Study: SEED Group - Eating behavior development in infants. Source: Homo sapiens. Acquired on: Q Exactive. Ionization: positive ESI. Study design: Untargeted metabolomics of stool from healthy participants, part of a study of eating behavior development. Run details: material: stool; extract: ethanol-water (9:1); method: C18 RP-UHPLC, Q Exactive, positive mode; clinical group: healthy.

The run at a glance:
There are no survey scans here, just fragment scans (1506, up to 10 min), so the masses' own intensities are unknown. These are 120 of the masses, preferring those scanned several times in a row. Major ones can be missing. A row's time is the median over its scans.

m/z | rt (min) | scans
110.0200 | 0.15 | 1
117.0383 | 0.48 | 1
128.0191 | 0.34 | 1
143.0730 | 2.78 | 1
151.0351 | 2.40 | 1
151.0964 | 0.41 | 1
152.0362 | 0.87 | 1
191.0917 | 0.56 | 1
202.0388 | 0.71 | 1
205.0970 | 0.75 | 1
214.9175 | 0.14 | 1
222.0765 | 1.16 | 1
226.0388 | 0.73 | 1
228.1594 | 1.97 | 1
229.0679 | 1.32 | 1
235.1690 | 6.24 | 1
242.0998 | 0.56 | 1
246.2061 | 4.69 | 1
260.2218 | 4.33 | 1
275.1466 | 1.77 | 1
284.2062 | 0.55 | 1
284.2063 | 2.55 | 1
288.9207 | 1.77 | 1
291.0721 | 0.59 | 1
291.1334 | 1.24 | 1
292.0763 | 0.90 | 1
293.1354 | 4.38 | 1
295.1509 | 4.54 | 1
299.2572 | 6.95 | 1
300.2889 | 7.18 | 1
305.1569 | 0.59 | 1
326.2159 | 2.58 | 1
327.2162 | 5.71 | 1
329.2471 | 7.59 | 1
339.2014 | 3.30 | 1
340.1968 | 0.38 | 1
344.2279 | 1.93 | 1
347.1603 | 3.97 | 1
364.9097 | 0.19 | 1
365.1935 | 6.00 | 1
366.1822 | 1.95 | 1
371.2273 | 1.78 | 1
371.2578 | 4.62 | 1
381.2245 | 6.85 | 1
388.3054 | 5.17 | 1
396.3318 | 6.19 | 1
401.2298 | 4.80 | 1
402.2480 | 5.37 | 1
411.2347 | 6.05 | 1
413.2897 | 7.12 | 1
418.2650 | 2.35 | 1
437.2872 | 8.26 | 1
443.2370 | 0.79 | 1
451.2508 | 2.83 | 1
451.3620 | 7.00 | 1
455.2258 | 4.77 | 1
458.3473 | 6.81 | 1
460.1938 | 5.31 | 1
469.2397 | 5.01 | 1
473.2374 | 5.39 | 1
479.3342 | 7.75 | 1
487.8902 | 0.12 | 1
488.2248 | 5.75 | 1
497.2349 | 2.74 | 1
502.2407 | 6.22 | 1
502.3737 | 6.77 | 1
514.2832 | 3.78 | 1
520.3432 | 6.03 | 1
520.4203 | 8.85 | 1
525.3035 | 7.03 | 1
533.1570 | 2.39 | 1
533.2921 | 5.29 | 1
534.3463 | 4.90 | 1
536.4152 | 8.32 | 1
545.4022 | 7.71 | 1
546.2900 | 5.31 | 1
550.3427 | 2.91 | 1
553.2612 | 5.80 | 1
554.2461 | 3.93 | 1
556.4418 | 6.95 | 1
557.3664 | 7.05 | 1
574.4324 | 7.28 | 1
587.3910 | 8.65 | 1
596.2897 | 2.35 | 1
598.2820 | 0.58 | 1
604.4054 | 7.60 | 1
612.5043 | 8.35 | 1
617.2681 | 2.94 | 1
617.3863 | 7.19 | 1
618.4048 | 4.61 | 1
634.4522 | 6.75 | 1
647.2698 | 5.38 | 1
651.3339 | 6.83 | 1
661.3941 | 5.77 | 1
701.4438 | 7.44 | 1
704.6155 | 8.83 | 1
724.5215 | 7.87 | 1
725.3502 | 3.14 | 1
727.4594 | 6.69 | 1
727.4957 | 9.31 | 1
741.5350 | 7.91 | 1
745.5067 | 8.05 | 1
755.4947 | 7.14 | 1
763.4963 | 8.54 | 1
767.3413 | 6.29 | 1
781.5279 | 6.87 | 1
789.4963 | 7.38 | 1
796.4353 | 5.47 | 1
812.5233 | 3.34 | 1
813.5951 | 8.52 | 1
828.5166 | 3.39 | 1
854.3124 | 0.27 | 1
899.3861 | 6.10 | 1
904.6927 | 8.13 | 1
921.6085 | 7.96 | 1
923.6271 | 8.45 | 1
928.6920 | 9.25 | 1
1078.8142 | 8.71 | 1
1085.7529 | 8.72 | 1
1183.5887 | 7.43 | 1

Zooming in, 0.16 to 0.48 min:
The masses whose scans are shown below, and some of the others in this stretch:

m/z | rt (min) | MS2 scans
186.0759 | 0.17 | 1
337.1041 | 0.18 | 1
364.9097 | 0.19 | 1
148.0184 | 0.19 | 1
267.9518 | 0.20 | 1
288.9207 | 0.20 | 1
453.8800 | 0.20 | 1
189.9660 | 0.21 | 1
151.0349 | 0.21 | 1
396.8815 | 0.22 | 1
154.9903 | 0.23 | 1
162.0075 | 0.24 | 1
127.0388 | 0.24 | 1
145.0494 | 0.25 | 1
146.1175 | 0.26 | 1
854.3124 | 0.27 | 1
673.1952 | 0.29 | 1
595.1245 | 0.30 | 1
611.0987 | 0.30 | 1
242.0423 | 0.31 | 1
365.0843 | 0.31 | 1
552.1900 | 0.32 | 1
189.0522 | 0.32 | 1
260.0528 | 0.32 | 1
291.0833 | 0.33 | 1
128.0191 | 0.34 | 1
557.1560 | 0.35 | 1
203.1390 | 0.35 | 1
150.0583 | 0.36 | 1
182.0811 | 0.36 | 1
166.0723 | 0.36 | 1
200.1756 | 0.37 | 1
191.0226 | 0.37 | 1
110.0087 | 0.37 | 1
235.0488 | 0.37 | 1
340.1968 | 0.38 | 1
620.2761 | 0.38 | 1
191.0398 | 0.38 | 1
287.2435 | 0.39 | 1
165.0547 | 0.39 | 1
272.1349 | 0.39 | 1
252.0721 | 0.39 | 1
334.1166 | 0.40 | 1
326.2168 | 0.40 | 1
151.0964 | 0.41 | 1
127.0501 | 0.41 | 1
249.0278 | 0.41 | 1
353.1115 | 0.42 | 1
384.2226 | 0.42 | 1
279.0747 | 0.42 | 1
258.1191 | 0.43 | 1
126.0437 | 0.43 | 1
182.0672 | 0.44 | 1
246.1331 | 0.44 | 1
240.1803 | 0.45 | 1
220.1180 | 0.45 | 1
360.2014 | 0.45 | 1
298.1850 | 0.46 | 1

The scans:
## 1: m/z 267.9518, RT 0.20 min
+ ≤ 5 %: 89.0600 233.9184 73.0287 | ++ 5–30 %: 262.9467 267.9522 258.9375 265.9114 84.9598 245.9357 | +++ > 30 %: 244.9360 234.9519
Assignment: Likely inorganic or metal-containing ion. (p = 0.80)

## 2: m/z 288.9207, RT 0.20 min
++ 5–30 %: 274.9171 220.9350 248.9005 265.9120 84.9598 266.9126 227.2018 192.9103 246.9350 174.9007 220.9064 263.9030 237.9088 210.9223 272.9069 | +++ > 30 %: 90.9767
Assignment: Likely inorganic or metal-containing ion. (p = 0.80)

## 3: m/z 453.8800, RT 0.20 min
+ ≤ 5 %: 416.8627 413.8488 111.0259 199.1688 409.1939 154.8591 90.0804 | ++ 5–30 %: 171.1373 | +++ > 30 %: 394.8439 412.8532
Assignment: Likely inorganic or metal-containing ion. (p = 0.80)

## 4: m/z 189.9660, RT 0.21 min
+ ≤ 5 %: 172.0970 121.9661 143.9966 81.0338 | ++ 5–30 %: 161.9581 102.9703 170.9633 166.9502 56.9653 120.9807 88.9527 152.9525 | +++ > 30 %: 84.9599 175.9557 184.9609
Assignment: Likely inorganic or metal-containing ion. (p = 0.80)

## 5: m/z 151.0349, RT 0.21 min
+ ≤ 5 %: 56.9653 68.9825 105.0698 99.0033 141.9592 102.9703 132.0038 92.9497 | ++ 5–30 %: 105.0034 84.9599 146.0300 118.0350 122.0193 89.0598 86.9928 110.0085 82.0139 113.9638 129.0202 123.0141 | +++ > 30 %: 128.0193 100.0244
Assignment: Reads as magnesium adduct ion (MgC5H7N2O2+). A better scan would help confirm this. (p = 0.77)

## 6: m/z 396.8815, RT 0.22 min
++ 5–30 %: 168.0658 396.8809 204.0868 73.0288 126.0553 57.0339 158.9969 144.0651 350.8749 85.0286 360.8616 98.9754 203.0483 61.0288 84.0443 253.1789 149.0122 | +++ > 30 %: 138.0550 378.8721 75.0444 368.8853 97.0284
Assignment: Likely inorganic or metal-containing ion. A better scan would help confirm this. (p = 0.78)

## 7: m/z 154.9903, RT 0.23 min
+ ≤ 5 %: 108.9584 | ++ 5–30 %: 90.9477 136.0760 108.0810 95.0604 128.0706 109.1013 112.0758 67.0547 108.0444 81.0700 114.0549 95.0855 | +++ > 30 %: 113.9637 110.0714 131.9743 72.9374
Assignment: Likely inorganic or metal-containing ion. (p = 0.80)

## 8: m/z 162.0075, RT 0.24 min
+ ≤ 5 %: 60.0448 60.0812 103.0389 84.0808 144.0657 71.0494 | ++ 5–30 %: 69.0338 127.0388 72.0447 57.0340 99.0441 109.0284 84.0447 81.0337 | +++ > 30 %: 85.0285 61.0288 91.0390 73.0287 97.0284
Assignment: Likely inorganic or metal-containing ion. A better scan would help confirm this. (p = 0.73)

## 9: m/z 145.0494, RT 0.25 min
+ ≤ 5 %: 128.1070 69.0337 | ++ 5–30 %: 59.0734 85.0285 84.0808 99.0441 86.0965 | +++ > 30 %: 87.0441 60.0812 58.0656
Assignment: The ion is C6H9O4+.

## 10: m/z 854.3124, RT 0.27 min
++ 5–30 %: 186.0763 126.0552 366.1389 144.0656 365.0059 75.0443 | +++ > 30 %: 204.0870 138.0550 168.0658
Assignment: C32H56NO25+; most likely C32H55NO25 as [M+H]+. No structure assigned. (p = 0.99). Class: Organooxygen compounds.
Ranked candidates for C32H55NO25 [M+H]+: CC(=O)NC1C(OC2C(O)C(CO)OC(OC3C(CO)OC(O)C(O)C3O)C2O)OC(CO)C(OC2OC(C)C(O)C(O)C2O)C1OC1OC(CO)C(O)C(O)C1O 5%; Glycan LNFP III, CC(=O)NC1C(OC2C(O)C(CO)OC(OC3C(CO)OC(O)C(O)C3O)C2O)OC(CO)C(OC2OC(CO)C(O)C(O)C2O)C1OC1OC(C)C(O)C(O)C1O 5%; CC(=O)NC1C(OC2C(CO)OC(OC3C(CO)OC(O)C(O)C3O)C(O)C2O)OC(CO)C(OC2OC(CO)C(O)C(O)C2O)C1OC1OC(C)C(O)C(O)C1O 4%; Lacto-N-fucopentaose-2, CC(=O)NC1C(OC2C(O)C(CO)OC(OC(C(O)CO)C(O)C(O)C=O)C2O)OC(CO)C(OC2OC(C)C(O)C(O)C2O)C1OC1OC(CO)C(O)C(O)C1O 4%; not listed 82%
Assigned peaks: 75.0443: C3H7O2+; 126.0552: C6H8NO2+; 138.0550: C7H8NO2+; 144.0656: C6H10NO3+; 168.0658: C8H10NO3+; 186.0763: C8H12NO4+; 204.0870: C8H14NO5+; 366.1389: C14H24NO10+

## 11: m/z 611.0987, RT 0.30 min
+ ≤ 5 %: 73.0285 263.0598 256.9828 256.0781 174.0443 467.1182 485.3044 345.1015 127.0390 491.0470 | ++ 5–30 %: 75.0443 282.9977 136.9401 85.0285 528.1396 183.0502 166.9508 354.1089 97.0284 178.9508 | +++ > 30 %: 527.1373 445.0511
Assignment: Low-mass fragments fit 97.0284 C5H5O2+, 85.0285 C4H5O2+, 75.0443 C3H7O2+. Formula: undetermined. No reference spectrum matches.

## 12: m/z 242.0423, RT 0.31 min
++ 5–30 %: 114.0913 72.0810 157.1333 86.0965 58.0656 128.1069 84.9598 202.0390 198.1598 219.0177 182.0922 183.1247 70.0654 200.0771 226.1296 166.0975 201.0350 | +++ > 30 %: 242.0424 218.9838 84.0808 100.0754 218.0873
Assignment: Tentative composition C8H13KNO5+. This ion alone may not settle the call.

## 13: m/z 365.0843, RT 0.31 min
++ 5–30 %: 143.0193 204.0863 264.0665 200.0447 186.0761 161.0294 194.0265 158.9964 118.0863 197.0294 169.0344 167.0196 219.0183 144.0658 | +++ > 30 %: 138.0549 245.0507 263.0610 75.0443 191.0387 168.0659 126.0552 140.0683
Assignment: Low-mass fragments fit 168.0659 C8H10NO3+, 144.0658 C6H10NO3+, 138.0549 C7H8NO2+, 126.0552 C6H8NO2+, 118.0863 C5H12NO2+, 75.0443 C3H7O2+. Formula: undetermined. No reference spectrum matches.

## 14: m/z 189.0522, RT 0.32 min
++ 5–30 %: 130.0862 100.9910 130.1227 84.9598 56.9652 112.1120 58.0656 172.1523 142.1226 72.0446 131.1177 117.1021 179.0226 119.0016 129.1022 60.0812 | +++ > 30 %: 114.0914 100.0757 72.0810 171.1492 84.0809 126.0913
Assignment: Low-mass fragments fit 100.0757 C5H10NO+, 84.0809 C5H10N+, 72.0810 C4H10N+, 72.0446 C3H6NO+, 60.0812 C3H10N+, 58.0656 C3H8N+. Commonly read as 84.0809 (lysine or pipecolate immonium), though other structures fit. Formula: undetermined. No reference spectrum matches.

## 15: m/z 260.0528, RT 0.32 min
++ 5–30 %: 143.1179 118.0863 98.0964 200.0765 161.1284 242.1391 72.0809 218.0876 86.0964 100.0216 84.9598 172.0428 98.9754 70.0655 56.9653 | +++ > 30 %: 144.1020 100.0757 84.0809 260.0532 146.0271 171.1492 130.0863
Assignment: C8H15KNO6+; most likely C8H15NO6 as [M+K]+. No structure assigned. This ion alone may not settle the call. (p = 0.70).
Assigned peaks: 70.0655: C4H8N+; 72.0809: C4H10N+; 84.0809: C5H10N+; 86.0964: C5H12N+; 98.0964: C6H12N+; 100.0757: C5H10NO+; 118.0863: C5H12NO2+; 130.0863: C6H12NO2+; 260.0532: C8H15KNO6+ (precursor)

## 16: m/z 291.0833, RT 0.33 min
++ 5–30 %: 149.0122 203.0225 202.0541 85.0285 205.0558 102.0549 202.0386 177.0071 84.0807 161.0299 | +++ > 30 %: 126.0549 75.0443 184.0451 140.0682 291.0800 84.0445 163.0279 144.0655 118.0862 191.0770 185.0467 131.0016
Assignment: Low-mass fragments fit 144.0655 C6H10NO3+, 126.0549 C6H8NO2+, 118.0862 C5H12NO2+, 102.0549 C4H8NO2+, 85.0285 C4H5O2+, 84.0807 C5H10N+, 84.0445 C4H6NO+, 75.0443 C3H7O2+. Commonly read as 84.0807 (lysine or pipecolate immonium), 84.0445 (glutamate or glutamine fragment), though other structures fit. Formula: undetermined. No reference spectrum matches.

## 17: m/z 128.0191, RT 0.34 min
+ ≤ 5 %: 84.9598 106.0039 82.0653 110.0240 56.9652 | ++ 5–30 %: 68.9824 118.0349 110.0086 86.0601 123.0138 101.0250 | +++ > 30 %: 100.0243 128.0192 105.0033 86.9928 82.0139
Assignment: Reads as magnesium adduct ion (MgC3H6NO3+). (p = 0.73)

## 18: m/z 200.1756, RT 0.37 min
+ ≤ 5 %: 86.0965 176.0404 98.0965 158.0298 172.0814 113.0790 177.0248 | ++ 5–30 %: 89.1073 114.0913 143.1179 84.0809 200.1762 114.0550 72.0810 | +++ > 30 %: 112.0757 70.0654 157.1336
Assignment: C10H22N3O+; most likely C10H21N3O as [M+H]+. No structure assigned. (p = 0.71).
Assigned peaks: 70.0654: C4H8N+; 72.0810: C4H10N+; 84.0809: C5H10N+; 86.0965: C5H12N+; 89.1073: C4H13N2+; 98.0965: C6H12N+; 112.0757: C6H10NO+ (C4H12N2 lost); 114.0913: C6H12NO+ (C4H10N2 lost); 143.1179: C7H15N2O+ (C3H7N lost); 157.1336: C8H17N2O+ (C2H5N lost); 200.1762: C10H22N3O+ (precursor)

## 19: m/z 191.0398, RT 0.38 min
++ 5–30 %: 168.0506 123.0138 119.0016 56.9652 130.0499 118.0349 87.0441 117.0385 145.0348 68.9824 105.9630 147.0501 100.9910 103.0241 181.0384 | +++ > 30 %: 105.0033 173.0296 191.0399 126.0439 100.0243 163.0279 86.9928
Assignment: Mass differences fit H2O to 173.0296, CH2O2 to 145.0348, C2H2O3 to 117.0385. Formula: undetermined. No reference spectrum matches.

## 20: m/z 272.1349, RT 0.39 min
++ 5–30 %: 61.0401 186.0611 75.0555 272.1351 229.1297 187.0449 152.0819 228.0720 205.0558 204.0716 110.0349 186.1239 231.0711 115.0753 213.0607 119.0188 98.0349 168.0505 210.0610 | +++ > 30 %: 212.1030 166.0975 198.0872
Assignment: Tentative composition C10H18N5O4+. (p = 0.53).
Assigned peaks: 75.0555: C2H7N2O+; 98.0349: C3H4N3O+; 110.0349: C4H4N3O+; 115.0753: C6H11O2+; 152.0819: C7H10N3O+; 166.0975: C8H12N3O+; 186.1239: C8H16N3O2+ (C2H2N2O2 lost); 198.0872: C8H12N3O3+ (C2H6N2O lost); 212.1030: C9H14N3O3+ (CH4N2O lost); 228.0720: C7H10N5O4+ (C3H8 lost); 229.1297: C9H17N4O3+ (HNCO lost); 272.1351: C10H18N5O4+ (precursor)

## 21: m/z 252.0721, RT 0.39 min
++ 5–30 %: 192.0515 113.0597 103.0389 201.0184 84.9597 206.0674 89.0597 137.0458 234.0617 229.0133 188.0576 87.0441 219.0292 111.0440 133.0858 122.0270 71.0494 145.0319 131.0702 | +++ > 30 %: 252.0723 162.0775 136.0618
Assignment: [M+H]+ of C9H9N5O4; best candidate, uncertain: 2-(9H-purin-6-ylamino)butanedioic acid, O=C(O)CC(Nc1ncnc2[nH]cnc12)C(=O)O. (p = 0.64). Class: Carboxylic acids and derivatives.
Ranked candidates for C9H9N5O4 [M+H]+: 2-(9H-purin-6-ylamino)butanedioic acid, O=C(O)CC(Nc1ncnc2[nH]cnc12)C(=O)O 64%; not listed 36%
Assigned peaks: 71.0494: C4H7O+; 87.0441: C4H7O2+; 103.0389: C4H7O3+; 111.0440: C6H7O2+; 113.0597: C6H9O2+; 136.0618: C5H6N5+; 137.0458: C5H5N4O+; 162.0775: C7H8N5+ (C2H2O4 lost); 188.0576: C8H6N5O+ (CH2O2 + H2O lost); 192.0515: C7H6N5O2+ (C2H4O2 lost); 206.0674: C8H8N5O2+ (CH2O2 lost); 234.0617: C9H8N5O3+ (H2O lost); 252.0723: C9H10N5O4+ (precursor)

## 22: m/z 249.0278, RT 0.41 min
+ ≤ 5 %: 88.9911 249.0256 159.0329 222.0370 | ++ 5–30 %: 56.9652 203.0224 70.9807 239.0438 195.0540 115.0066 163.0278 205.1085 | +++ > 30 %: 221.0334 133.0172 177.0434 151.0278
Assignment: Reads as calcium adduct ion (CaC7H13O7+). (p = 0.90)

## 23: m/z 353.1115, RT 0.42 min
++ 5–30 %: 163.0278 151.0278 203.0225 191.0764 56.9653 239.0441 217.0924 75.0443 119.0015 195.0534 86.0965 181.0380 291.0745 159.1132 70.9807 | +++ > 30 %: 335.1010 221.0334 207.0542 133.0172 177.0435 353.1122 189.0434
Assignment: Mass differences fit H2O to 335.1010, C6H10O4 to 207.0542. Low-mass fragments fit 159.1132 C7H15N2O2+, 86.0965 C5H12N+, 75.0443 C3H7O2+. Candidate ion formulas, none certain: C11H21N4O7S+ 0.09. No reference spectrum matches.

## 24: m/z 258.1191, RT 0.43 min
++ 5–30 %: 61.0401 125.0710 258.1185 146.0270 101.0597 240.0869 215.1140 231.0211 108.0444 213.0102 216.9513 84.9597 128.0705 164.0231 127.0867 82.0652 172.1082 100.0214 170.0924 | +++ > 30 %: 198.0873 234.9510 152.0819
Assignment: Tentative composition C9H16N5O4+. (p = 0.56).
Assigned peaks: 82.0652: C5H8N+; 101.0597: C5H9O2+; 108.0444: C6H6NO+; 125.0710: C6H9N2O+; 127.0867: C6H11N2O+; 128.0705: C6H10NO2+; 152.0819: C7H10N3O+; 170.0924: C7H12N3O2+ (C2H4N2O2 lost); 172.1082: C7H14N3O2+ (C2H2N2O2 lost); 198.0873: C8H12N3O3+ (CH4N2O lost); 215.1140: C8H15N4O3+ (HNCO lost); 258.1185: C9H16N5O4+ (precursor)

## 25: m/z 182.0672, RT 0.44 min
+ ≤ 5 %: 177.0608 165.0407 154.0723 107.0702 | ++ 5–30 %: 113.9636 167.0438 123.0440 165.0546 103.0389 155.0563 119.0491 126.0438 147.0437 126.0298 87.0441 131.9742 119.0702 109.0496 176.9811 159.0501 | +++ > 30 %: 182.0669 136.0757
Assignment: C6H8N5O2+; most likely C6H7N5O2 as [M+H]+. No structure assigned.

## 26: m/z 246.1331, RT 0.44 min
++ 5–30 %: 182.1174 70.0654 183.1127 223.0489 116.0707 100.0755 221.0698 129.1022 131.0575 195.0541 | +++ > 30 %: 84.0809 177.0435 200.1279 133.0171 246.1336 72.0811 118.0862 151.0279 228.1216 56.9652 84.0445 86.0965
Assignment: Tentative composition C11H20NO5+. (p = 0.86). Class: Carboxylic acids and derivatives.
Assigned peaks: 70.0654: C4H8N+; 72.0811: C4H10N+; 84.0445: C4H6NO+; 84.0809: C5H10N+; 86.0965: C5H12N+; 100.0755: C5H10NO+; 116.0707: C5H10NO2+; 118.0862: C5H12NO2+; 182.1174: C10H16NO2+ (CH2O2 + H2O lost); 200.1279: C10H18NO3+ (CH2O2 lost); 246.1336: C11H20NO5+ (precursor)

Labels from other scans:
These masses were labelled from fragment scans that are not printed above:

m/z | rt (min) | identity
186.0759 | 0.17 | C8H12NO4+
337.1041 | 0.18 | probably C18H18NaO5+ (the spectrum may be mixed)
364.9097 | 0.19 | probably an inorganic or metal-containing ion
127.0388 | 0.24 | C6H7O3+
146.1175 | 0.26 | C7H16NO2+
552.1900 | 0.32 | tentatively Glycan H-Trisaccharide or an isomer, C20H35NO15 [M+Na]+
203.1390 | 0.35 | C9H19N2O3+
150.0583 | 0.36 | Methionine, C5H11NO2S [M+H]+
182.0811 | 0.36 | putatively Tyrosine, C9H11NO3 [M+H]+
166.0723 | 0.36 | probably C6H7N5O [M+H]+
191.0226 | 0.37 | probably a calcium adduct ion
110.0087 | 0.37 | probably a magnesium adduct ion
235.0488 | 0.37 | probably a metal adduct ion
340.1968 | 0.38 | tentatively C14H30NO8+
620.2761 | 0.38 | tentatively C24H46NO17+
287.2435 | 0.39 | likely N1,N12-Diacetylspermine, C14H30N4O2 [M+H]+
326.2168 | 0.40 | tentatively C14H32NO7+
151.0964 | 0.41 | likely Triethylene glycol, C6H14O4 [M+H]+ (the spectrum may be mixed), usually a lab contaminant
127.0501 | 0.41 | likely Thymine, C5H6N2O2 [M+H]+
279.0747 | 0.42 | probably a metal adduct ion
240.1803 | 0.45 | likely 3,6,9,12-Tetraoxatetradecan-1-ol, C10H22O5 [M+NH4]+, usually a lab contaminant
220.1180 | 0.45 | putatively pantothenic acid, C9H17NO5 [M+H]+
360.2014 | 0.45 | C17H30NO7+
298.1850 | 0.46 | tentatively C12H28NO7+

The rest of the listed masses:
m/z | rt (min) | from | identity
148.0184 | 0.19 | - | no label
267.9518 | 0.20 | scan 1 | probably an inorganic or metal-containing ion
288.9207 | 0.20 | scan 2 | probably an inorganic or metal-containing ion
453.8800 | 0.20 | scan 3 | probably an inorganic or metal-containing ion
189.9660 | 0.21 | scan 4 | probably an inorganic or metal-containing ion
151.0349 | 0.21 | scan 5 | probably a magnesium adduct ion
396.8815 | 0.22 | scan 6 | probably an inorganic or metal-containing ion
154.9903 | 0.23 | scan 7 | probably an inorganic or metal-containing ion
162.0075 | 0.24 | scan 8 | probably an inorganic or metal-containing ion
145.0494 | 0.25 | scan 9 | probably C6H9O4+
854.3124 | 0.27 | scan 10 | probably C32H55NO25 [M+H]+
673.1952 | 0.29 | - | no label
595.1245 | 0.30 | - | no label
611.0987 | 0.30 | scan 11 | no label
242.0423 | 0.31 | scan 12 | tentatively C8H13KNO5+
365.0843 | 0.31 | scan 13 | no label
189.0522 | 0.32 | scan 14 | no label
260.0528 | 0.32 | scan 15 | probably C8H15NO6 [M+K]+
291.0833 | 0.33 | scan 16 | no label
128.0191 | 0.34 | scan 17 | probably a magnesium adduct ion
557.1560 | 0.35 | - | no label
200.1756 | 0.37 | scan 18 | probably C10H21N3O [M+H]+
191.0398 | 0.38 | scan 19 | no label
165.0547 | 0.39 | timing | probably [M+H-NH3]+ of the molecule that gives 182.0811 (putatively Tyrosine)
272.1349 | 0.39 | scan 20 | tentatively C10H18N5O4+
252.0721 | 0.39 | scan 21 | tentatively 2-(9H-purin-6-ylamino)butanedioic acid, C9H9N5O4 [M+H]+
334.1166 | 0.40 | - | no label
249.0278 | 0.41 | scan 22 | probably a calcium adduct ion
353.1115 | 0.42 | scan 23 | no label
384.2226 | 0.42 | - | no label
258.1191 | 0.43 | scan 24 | tentatively C9H16N5O4+
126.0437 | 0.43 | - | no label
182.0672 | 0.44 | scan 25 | probably C6H7N5O2 [M+H]+
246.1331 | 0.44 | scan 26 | tentatively C11H20NO5+

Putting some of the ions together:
- At 0.36 min, 2 masses probably come from one molecule, putatively Tyrosine (C9H11NO3): 182.0811 [M+H]+ and 165.0547 [M+H-NH3]+.